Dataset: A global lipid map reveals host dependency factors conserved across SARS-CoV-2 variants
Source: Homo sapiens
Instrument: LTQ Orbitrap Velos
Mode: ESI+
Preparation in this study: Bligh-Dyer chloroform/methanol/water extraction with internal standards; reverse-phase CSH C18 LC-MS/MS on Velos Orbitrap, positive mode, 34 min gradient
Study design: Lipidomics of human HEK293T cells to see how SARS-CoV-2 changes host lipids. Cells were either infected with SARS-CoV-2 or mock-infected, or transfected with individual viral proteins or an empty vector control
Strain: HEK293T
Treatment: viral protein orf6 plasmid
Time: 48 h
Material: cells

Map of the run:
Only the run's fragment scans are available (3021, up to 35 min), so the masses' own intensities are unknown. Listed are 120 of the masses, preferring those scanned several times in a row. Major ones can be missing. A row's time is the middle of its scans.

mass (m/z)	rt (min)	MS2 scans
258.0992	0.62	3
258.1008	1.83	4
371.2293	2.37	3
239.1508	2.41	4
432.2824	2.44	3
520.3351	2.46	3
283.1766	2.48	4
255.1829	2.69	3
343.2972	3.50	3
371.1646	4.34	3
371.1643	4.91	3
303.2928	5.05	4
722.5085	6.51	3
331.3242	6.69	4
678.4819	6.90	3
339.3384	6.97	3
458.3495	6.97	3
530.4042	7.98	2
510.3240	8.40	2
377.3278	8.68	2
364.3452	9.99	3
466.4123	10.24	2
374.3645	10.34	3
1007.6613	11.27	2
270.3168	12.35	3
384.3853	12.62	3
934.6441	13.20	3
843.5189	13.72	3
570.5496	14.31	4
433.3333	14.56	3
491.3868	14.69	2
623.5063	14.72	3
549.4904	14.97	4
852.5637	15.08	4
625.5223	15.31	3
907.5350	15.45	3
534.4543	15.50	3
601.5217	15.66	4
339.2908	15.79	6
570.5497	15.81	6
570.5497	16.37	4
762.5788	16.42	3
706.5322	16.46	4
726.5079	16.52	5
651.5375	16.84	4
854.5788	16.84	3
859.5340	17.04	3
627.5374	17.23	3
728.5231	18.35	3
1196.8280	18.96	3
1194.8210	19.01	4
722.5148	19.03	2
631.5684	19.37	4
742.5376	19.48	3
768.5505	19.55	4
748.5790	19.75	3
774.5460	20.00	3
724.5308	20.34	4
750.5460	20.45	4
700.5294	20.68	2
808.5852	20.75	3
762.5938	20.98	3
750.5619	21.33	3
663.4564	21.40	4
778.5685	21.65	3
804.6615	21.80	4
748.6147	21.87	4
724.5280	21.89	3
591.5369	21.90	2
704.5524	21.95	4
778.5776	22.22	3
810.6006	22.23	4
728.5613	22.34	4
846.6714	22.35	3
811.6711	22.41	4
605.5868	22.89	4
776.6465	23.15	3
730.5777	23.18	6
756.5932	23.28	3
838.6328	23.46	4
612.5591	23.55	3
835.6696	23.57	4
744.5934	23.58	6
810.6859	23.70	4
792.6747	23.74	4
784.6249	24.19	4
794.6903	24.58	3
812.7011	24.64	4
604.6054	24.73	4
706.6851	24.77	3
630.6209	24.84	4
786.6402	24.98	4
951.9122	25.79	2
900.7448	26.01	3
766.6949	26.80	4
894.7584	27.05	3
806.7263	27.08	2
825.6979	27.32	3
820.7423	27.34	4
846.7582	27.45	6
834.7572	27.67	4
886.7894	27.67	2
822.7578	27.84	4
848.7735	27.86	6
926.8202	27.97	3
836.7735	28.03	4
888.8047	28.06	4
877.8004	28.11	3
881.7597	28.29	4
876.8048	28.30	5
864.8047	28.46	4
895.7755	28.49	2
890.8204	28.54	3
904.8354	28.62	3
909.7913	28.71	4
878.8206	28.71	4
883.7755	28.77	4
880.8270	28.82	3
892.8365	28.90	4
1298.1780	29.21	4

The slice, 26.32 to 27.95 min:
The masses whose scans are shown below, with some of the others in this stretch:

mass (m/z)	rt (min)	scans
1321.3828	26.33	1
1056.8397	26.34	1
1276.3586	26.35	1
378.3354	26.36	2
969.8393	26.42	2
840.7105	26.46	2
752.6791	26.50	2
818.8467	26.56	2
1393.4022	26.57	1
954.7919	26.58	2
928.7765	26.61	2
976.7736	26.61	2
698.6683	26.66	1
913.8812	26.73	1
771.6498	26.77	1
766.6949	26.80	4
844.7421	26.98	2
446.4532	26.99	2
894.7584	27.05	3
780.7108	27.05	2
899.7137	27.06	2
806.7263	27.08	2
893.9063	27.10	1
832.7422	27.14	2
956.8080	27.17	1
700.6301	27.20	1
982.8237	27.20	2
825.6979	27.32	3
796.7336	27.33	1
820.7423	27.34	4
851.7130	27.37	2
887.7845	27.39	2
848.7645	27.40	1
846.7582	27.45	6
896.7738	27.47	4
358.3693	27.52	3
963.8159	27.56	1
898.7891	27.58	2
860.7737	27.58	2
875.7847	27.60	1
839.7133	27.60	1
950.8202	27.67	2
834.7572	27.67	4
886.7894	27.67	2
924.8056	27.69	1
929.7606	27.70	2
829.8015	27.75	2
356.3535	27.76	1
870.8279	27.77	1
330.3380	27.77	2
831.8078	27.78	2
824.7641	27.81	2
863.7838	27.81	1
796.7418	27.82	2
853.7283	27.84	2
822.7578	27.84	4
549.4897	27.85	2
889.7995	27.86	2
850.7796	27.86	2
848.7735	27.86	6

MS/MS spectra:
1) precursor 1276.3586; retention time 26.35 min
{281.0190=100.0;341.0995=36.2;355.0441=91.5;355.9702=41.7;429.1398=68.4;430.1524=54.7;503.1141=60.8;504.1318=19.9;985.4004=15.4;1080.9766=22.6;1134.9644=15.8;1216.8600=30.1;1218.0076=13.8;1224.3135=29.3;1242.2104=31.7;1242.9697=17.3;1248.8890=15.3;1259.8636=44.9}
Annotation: Reads as siloxane background ion. A better scan would help confirm this. Estimated probability 0.93.

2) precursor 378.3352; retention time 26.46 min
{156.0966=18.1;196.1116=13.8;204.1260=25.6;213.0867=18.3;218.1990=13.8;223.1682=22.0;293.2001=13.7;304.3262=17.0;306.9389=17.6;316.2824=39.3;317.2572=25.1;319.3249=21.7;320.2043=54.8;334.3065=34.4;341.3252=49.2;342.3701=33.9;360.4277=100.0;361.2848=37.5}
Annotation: Composition C22H45NNaO2+; not identified further. Another ion of the same compound would help confirm this. Much of the strong signal is not assigned to this ion.

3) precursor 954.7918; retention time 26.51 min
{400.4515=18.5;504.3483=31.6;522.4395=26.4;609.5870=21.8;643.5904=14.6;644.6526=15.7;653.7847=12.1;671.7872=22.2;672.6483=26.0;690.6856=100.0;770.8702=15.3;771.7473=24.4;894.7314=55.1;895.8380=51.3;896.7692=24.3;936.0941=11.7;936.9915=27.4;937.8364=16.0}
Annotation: Best ion formula, uncertain: C56H109NO8P+. Another ion of the same compound would help confirm this.

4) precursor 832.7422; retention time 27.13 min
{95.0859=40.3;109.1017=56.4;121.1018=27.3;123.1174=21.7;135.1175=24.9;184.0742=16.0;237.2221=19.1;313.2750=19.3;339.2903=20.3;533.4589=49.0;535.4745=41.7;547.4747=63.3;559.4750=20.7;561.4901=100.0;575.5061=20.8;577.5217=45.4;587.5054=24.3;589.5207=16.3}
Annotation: Lipid: TG 49:3 (C52H94O6, [M+NH4]+).
Annotated peaks: 95.0859 C7H11+; 109.1017 C8H13+; 121.1018 C9H13+; 123.1174 C9H15+; 135.1175 C10H15+; 237.2221 C16H29O+; 313.2750 C19H37O3+; 339.2903 C21H39O3+; 533.4589 C34H61O4+; 535.4745 C34H63O4+; 547.4747 C35H63O4+; 559.4750 C36H63O4+; 561.4901 C36H65O4+; 575.5061 C37H67O4+; 577.5217 C37H69O4+; 587.5054 C38H67O4+; 589.5207 C38H69O4+

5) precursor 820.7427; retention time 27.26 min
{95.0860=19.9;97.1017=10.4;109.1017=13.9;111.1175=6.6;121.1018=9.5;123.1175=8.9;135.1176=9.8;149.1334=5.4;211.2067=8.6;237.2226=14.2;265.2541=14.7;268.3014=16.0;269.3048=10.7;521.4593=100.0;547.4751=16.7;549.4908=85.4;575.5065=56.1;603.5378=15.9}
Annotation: [M+NH4]+ of TG 48:2, C51H94O6 (rule-based lipid annotation).
Annotated peaks: 95.0860 C7H11+; 97.1017 C7H13+; 109.1017 C8H13+; 111.1175 C8H15+; 121.1018 C9H13+; 123.1175 C9H15+; 135.1176 C10H15+; 149.1334 C11H17+; 211.2067 C14H27O+; 237.2226 C16H29O+; 265.2541 C18H33O+; 268.3014 C18H38N+; 521.4593 C33H61O4+; 547.4751 C35H63O4+; 549.4908 C35H65O4+; 575.5065 C37H67O4+; 603.5378 C39H71O4+

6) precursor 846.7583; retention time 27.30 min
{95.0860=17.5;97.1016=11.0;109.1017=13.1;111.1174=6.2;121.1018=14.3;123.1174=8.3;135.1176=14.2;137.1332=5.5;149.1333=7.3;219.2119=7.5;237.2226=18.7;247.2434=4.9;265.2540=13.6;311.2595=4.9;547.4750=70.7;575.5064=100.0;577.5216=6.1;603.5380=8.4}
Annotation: Level 3: TG 50:3 | C53H96O6 | [M+NH4]+.
Annotated peaks: 95.0860 C7H11+; 97.1016 C7H13+; 109.1017 C8H13+; 111.1174 C8H15+; 121.1018 C9H13+; 123.1174 C9H15+; 135.1176 C10H15+; 137.1332 C10H17+; 149.1333 C11H17+; 219.2119 C16H27+; 237.2226 C16H29O+; 247.2434 C18H31+; 265.2540 C18H33O+; 311.2595 C19H35O3+; 547.4750 C35H63O4+; 575.5064 C37H67O4+; 577.5216 C37H69O4+; 603.5380 C39H71O4+

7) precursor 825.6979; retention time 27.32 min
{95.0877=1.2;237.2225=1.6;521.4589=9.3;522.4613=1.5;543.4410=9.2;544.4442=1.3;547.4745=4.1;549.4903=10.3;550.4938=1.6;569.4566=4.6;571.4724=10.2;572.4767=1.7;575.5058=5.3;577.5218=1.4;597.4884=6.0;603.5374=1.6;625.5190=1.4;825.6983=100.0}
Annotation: Comes out with scan 5, and the two masses fit one molecule, C51H94O6, as [M+NH4]+ there and [M+Na]+ here. That would make the ion C51H94NaO6+.
Annotated peaks: 237.2225 C16H29O+; 521.4589 C33H61O4+; 543.4410 C33H60NaO4+; 547.4745 C35H63O4+; 549.4903 C35H65O4+; 569.4566 C35H62NaO4+; 571.4724 C35H64NaO4+; 575.5058 C37H67O4+; 577.5218 C37H69O4+; 597.4884 C37H66NaO4+; 603.5374 C39H71O4+; 625.5190 C39H70NaO4+; 825.6983 C51H94NaO6+ precursor

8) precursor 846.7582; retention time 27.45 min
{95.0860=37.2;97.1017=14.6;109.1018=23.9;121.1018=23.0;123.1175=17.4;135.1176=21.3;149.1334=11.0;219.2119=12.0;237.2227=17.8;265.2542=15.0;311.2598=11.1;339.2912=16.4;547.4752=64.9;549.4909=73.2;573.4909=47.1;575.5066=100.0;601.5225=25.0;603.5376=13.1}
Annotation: [M+NH4]+ of TG 50:3, C53H96O6 (rule-based lipid annotation). Only the total of carbons and double bonds is known.
Annotated peaks: 95.0860 C7H11+; 97.1017 C7H13+; 109.1018 C8H13+; 121.1018 C9H13+; 123.1175 C9H15+; 135.1176 C10H15+; 149.1334 C11H17+; 219.2119 C16H27+; 237.2227 C16H29O+; 265.2542 C18H33O+; 311.2598 C19H35O3+; 339.2912 C21H39O3+; 547.4752 C35H63O4+; 549.4909 C35H65O4+; 573.4909 C37H65O4+; 575.5066 C37H67O4+; 601.5225 C39H69O4+; 603.5376 C39H71O4+

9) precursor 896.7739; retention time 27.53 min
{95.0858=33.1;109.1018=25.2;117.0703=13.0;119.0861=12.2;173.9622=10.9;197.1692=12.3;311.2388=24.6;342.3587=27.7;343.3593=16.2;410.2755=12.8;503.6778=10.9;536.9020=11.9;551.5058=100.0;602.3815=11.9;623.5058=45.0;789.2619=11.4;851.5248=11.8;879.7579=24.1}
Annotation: triacylglycerol; TG 54:6; C57H98O6; [M+NH4]+. Sum composition; the individual chains are not resolved.
Annotated peaks: 95.0858 C7H11+; 109.1018 C8H13+; 117.0703 C9H9+; 119.0861 C9H11+; 311.2388 C22H31O+; 343.3593 C22H47O2+; 551.5058 C35H67O4+; 623.5058 C41H67O4+

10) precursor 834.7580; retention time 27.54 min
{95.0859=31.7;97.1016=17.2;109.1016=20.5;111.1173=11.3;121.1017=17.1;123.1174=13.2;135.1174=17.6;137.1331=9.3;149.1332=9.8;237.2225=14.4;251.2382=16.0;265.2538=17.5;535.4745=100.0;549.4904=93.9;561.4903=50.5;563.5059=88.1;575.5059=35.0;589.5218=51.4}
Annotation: [M+NH4]+ of TG 49:2, C52H96O6 (rule-based lipid annotation). Only the total of carbons and double bonds is known.
Annotated peaks: 95.0859 C7H11+; 97.1016 C7H13+; 109.1016 C8H13+; 111.1173 C8H15+; 121.1017 C9H13+; 123.1174 C9H15+; 135.1174 C10H15+; 137.1331 C10H17+; 149.1332 C11H17+; 237.2225 C16H29O+; 251.2382 C17H31O+; 265.2538 C18H33O+; 535.4745 C34H63O4+; 549.4904 C35H65O4+; 561.4903 C36H65O4+; 563.5059 C36H67O4+; 575.5059 C37H67O4+; 589.5218 C38H69O4+

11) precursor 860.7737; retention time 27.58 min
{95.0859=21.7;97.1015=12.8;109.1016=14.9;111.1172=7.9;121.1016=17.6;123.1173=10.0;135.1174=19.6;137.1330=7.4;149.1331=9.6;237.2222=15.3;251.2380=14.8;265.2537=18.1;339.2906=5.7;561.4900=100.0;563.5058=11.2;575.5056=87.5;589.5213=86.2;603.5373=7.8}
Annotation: Lipid: TG 51:3 (C54H98O6, [M+NH4]+). Only the total of carbons and double bonds is known.
Annotated peaks: 95.0859 C7H11+; 97.1015 C7H13+; 109.1016 C8H13+; 111.1172 C8H15+; 121.1016 C9H13+; 123.1173 C9H15+; 135.1174 C10H15+; 137.1330 C10H17+; 149.1331 C11H17+; 237.2222 C16H29O+; 251.2380 C17H31O+; 265.2537 C18H33O+; 339.2906 C21H39O3+; 561.4900 C36H65O4+; 563.5058 C36H67O4+; 575.5056 C37H67O4+; 589.5213 C38H69O4+; 603.5373 C39H71O4+

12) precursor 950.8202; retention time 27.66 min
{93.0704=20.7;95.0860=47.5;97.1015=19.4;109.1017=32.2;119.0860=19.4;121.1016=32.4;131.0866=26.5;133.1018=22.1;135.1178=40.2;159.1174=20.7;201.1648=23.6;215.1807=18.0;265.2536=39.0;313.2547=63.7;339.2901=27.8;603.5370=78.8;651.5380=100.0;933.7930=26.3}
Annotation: Lipid: TG 58:7 (C61H104O6, [M+NH4]+).
Annotated peaks: 93.0704 C7H9+; 95.0860 C7H11+; 97.1015 C7H13+; 109.1017 C8H13+; 119.0860 C9H11+; 121.1016 C9H13+; 131.0866 C10H11+; 133.1018 C10H13+; 135.1178 C10H15+; 159.1174 C12H15+; 201.1648 C15H21+; 215.1807 C16H23+; 265.2536 C18H33O+; 313.2547 C22H33O+; 339.2901 C21H39O3+; 603.5370 C39H71O4+; 651.5380 C43H71O4+; 933.7930 C61H105O6+ (NH3 lost)

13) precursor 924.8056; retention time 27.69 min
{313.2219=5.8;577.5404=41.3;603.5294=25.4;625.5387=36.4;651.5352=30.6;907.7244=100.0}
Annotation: Composition C59H106NO6+; not identified further.

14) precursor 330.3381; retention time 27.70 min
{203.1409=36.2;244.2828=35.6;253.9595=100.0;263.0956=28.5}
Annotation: Composition C20H44NO2+; not identified further. Much of the strong signal is not assigned to this ion.

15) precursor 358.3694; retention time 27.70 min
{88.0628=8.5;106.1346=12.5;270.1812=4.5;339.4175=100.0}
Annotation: Best ion formula, uncertain: C22H48NO2+.

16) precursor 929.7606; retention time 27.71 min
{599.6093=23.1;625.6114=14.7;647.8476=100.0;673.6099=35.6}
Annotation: Composition C59H102NaO6+; not identified further. A better scan would help confirm this.

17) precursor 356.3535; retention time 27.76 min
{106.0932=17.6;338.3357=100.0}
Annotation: Composition C22H46NO2+; not identified further. Much of the strong signal is not assigned to this ion.

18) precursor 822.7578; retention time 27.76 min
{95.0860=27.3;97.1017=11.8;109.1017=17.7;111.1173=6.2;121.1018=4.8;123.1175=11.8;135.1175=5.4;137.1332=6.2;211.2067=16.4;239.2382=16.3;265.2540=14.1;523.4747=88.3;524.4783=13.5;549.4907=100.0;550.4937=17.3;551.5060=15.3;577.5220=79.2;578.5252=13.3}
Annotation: [M+NH4]+ of TG 48:1, C51H96O6 (rule-based lipid annotation). Sum composition; the individual chains are not resolved.
Annotated peaks: 95.0860 C7H11+; 97.1017 C7H13+; 109.1017 C8H13+; 111.1173 C8H15+; 121.1018 C9H13+; 123.1175 C9H15+; 135.1175 C10H15+; 137.1332 C10H17+; 211.2067 C14H27O+; 239.2382 C16H31O+; 265.2540 C18H33O+; 523.4747 C33H63O4+; 549.4907 C35H65O4+; 551.5060 C35H67O4+; 577.5220 C37H69O4+

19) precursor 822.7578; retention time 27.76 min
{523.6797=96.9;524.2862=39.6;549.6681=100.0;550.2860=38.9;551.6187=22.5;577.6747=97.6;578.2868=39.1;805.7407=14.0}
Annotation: Best ion formula, uncertain: C51H100NO6+. A better scan would help confirm this.

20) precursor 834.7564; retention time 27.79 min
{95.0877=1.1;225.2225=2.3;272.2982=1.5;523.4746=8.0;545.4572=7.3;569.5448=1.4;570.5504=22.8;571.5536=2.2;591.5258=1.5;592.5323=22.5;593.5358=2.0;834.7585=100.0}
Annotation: Best ion formula, uncertain: C52H100NO6+. A better scan would help confirm this. Estimated probability 0.77.
Annotated peaks: 225.2225 C15H29O+; 523.4746 C33H63O4+; 592.5323 C37H70NO4+; 834.7585 C52H100NO6+ precursor

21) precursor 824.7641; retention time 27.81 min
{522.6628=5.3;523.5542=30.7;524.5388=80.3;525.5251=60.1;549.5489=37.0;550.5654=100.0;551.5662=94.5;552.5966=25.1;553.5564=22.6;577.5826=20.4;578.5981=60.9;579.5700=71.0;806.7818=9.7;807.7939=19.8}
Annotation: Best ion formula, uncertain: C51H100NO6+. The selected precursor is its M+2 isotope peak.

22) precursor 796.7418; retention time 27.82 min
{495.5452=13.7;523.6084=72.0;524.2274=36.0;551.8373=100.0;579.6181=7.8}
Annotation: Best ion formula, uncertain: C49H98NO6+. Much of the strong signal is not assigned to this ion.

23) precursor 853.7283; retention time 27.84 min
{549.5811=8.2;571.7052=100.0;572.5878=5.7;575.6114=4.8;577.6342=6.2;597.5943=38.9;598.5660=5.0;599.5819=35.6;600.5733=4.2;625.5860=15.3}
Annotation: Composition C53H98NaO6+; not identified further. A better scan would help confirm this.

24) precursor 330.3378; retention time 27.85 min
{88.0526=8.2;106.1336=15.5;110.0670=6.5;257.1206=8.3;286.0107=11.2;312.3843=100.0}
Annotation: Best ion formula, uncertain: C20H44NO2+. Much of the strong signal is not assigned to this ion.

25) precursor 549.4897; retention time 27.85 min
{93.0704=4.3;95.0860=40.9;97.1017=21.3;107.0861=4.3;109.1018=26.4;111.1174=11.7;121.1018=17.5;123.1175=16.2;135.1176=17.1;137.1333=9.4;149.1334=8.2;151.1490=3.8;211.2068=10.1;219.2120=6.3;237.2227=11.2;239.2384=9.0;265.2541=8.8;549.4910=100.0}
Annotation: Composition C35H65O4+; not identified further. Estimated probability 0.99.
Annotated peaks: 93.0704 C7H9+; 95.0860 C7H11+; 97.1017 C7H13+; 107.0861 C8H11+; 109.1018 C8H13+; 111.1174 C8H15+; 121.1018 C9H13+; 123.1175 C9H15+; 135.1176 C10H15+; 137.1333 C10H17+; 149.1334 C11H17+; 151.1490 C11H19+; 211.2068 C14H27O+; 219.2120 C16H27+; 237.2227 C16H29O+; 239.2384 C16H31O+; 265.2541 C18H33O+; 549.4910 C35H65O4+ precursor

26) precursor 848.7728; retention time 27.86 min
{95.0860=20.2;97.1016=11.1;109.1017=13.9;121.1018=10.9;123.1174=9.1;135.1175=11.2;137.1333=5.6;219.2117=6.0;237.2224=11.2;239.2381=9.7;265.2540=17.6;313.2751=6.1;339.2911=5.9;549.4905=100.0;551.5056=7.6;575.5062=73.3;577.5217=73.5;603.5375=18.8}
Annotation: Lipid: TG 50:2 (C53H98O6, [M+NH4]+). Sum composition; the individual chains are not resolved.
Annotated peaks: 95.0860 C7H11+; 97.1016 C7H13+; 109.1017 C8H13+; 121.1018 C9H13+; 123.1174 C9H15+; 135.1175 C10H15+; 137.1333 C10H17+; 219.2117 C16H27+; 237.2224 C16H29O+; 239.2381 C16H31O+; 265.2540 C18H33O+; 313.2751 C19H37O3+; 339.2911 C21H39O3+; 549.4905 C35H65O4+; 551.5056 C35H67O4+; 575.5062 C37H67O4+; 577.5217 C37H69O4+; 603.5375 C39H71O4+

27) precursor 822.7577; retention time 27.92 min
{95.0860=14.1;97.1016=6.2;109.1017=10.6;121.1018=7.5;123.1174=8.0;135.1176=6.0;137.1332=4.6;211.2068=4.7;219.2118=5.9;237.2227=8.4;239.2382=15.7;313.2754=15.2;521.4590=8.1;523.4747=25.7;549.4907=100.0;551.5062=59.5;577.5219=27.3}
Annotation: Lipid: TG 48:1 (C51H96O6, [M+NH4]+).
Annotated peaks: 95.0860 C7H11+; 97.1016 C7H13+; 109.1017 C8H13+; 121.1018 C9H13+; 123.1174 C9H15+; 135.1176 C10H15+; 137.1332 C10H17+; 211.2068 C14H27O+; 219.2118 C16H27+; 237.2227 C16H29O+; 239.2382 C16H31O+; 313.2754 C19H37O3+; 521.4590 C33H61O4+; 523.4747 C33H63O4+; 549.4907 C35H65O4+; 551.5062 C35H67O4+; 577.5219 C37H69O4+

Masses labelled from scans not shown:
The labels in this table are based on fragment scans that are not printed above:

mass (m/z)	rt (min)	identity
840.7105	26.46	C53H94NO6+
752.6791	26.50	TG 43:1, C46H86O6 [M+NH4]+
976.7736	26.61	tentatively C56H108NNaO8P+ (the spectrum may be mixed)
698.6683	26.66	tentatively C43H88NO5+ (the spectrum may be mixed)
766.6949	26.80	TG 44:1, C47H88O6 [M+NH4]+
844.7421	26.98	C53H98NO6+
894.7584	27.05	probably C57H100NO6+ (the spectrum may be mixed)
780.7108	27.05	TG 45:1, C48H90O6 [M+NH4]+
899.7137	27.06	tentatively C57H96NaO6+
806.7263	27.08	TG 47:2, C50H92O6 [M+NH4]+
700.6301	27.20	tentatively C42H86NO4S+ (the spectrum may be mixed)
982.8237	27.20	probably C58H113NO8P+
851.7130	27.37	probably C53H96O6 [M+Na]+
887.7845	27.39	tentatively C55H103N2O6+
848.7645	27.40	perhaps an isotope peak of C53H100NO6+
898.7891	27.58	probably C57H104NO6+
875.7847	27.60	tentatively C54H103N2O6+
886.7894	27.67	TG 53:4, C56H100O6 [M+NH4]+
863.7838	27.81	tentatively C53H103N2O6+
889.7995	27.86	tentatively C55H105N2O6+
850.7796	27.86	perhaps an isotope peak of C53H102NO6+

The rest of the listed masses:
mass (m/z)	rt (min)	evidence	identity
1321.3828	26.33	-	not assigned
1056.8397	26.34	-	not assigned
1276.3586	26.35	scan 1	probably a siloxane background ion
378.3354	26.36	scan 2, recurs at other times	probably C22H45NNaO2+ (the spectrum may be mixed) (perhaps background, or a peak's tail)
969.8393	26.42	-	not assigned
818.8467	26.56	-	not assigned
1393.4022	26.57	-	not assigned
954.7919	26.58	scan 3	tentatively C56H109NO8P+
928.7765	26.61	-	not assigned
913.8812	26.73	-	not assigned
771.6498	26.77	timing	probably [M+Na]+ of the molecule that gives 766.6949 (TG 44:1)
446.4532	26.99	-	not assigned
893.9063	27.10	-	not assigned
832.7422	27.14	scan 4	TG 49:3, C52H94O6 [M+NH4]+
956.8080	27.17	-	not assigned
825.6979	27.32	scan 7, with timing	probably [M+Na]+ of the molecule that gives 820.7423 (TG 48:2)
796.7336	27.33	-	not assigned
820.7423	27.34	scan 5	TG 48:2, C51H94O6 [M+NH4]+
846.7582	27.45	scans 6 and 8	TG 50:3, C53H96O6 [M+NH4]+
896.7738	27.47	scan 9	TG 54:6, C57H98O6 [M+NH4]+
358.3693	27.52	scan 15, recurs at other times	tentatively C22H48NO2+ (perhaps background, or a peak's tail)
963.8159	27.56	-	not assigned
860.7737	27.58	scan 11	TG 51:3, C54H98O6 [M+NH4]+
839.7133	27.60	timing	probably [M+Na]+ of the molecule that gives 834.7572 (TG 49:2)
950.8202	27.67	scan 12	TG 58:7, C61H104O6 [M+NH4]+
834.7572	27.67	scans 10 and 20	TG 49:2, C52H96O6 [M+NH4]+
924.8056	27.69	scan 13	probably C59H106NO6+
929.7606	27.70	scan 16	probably C59H102NaO6+
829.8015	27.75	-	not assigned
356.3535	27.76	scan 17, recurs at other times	probably C22H46NO2+ (the spectrum may be mixed) (perhaps background, or a peak's tail)
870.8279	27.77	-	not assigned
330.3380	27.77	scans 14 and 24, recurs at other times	probably C20H44NO2+ (the spectrum may be mixed) (perhaps background, or a peak's tail)
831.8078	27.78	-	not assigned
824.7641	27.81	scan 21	perhaps an isotope peak of C51H100NO6+
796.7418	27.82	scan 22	tentatively C49H98NO6+ (the spectrum may be mixed)
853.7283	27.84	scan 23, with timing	probably [M+Na]+ of the molecule that gives 848.7735 (TG 50:2)
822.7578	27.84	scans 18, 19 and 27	TG 48:1, C51H96O6 [M+NH4]+
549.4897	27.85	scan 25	C35H65O4+
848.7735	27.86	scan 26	TG 50:2, C53H98O6 [M+NH4]+

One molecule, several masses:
- At 26.80 min, 2 masses probably come from one molecule, TG 44:1 (C47H88O6): 766.6949 [M+NH4]+ and 771.6498 [M+Na]+.
- At 27.34 min, 2 masses probably come from one molecule, TG 48:2 (C51H94O6): 820.7423 [M+NH4]+ and 825.6979 [M+Na]+.
- At 27.67 min, 2 masses probably come from one molecule, TG 49:2 (C52H96O6): 834.7572 [M+NH4]+ and 839.7133 [M+Na]+.
- At 27.86 min, 2 masses probably come from one molecule, TG 50:2 (C53H98O6): 848.7735 [M+NH4]+ and 853.7283 [M+Na]+.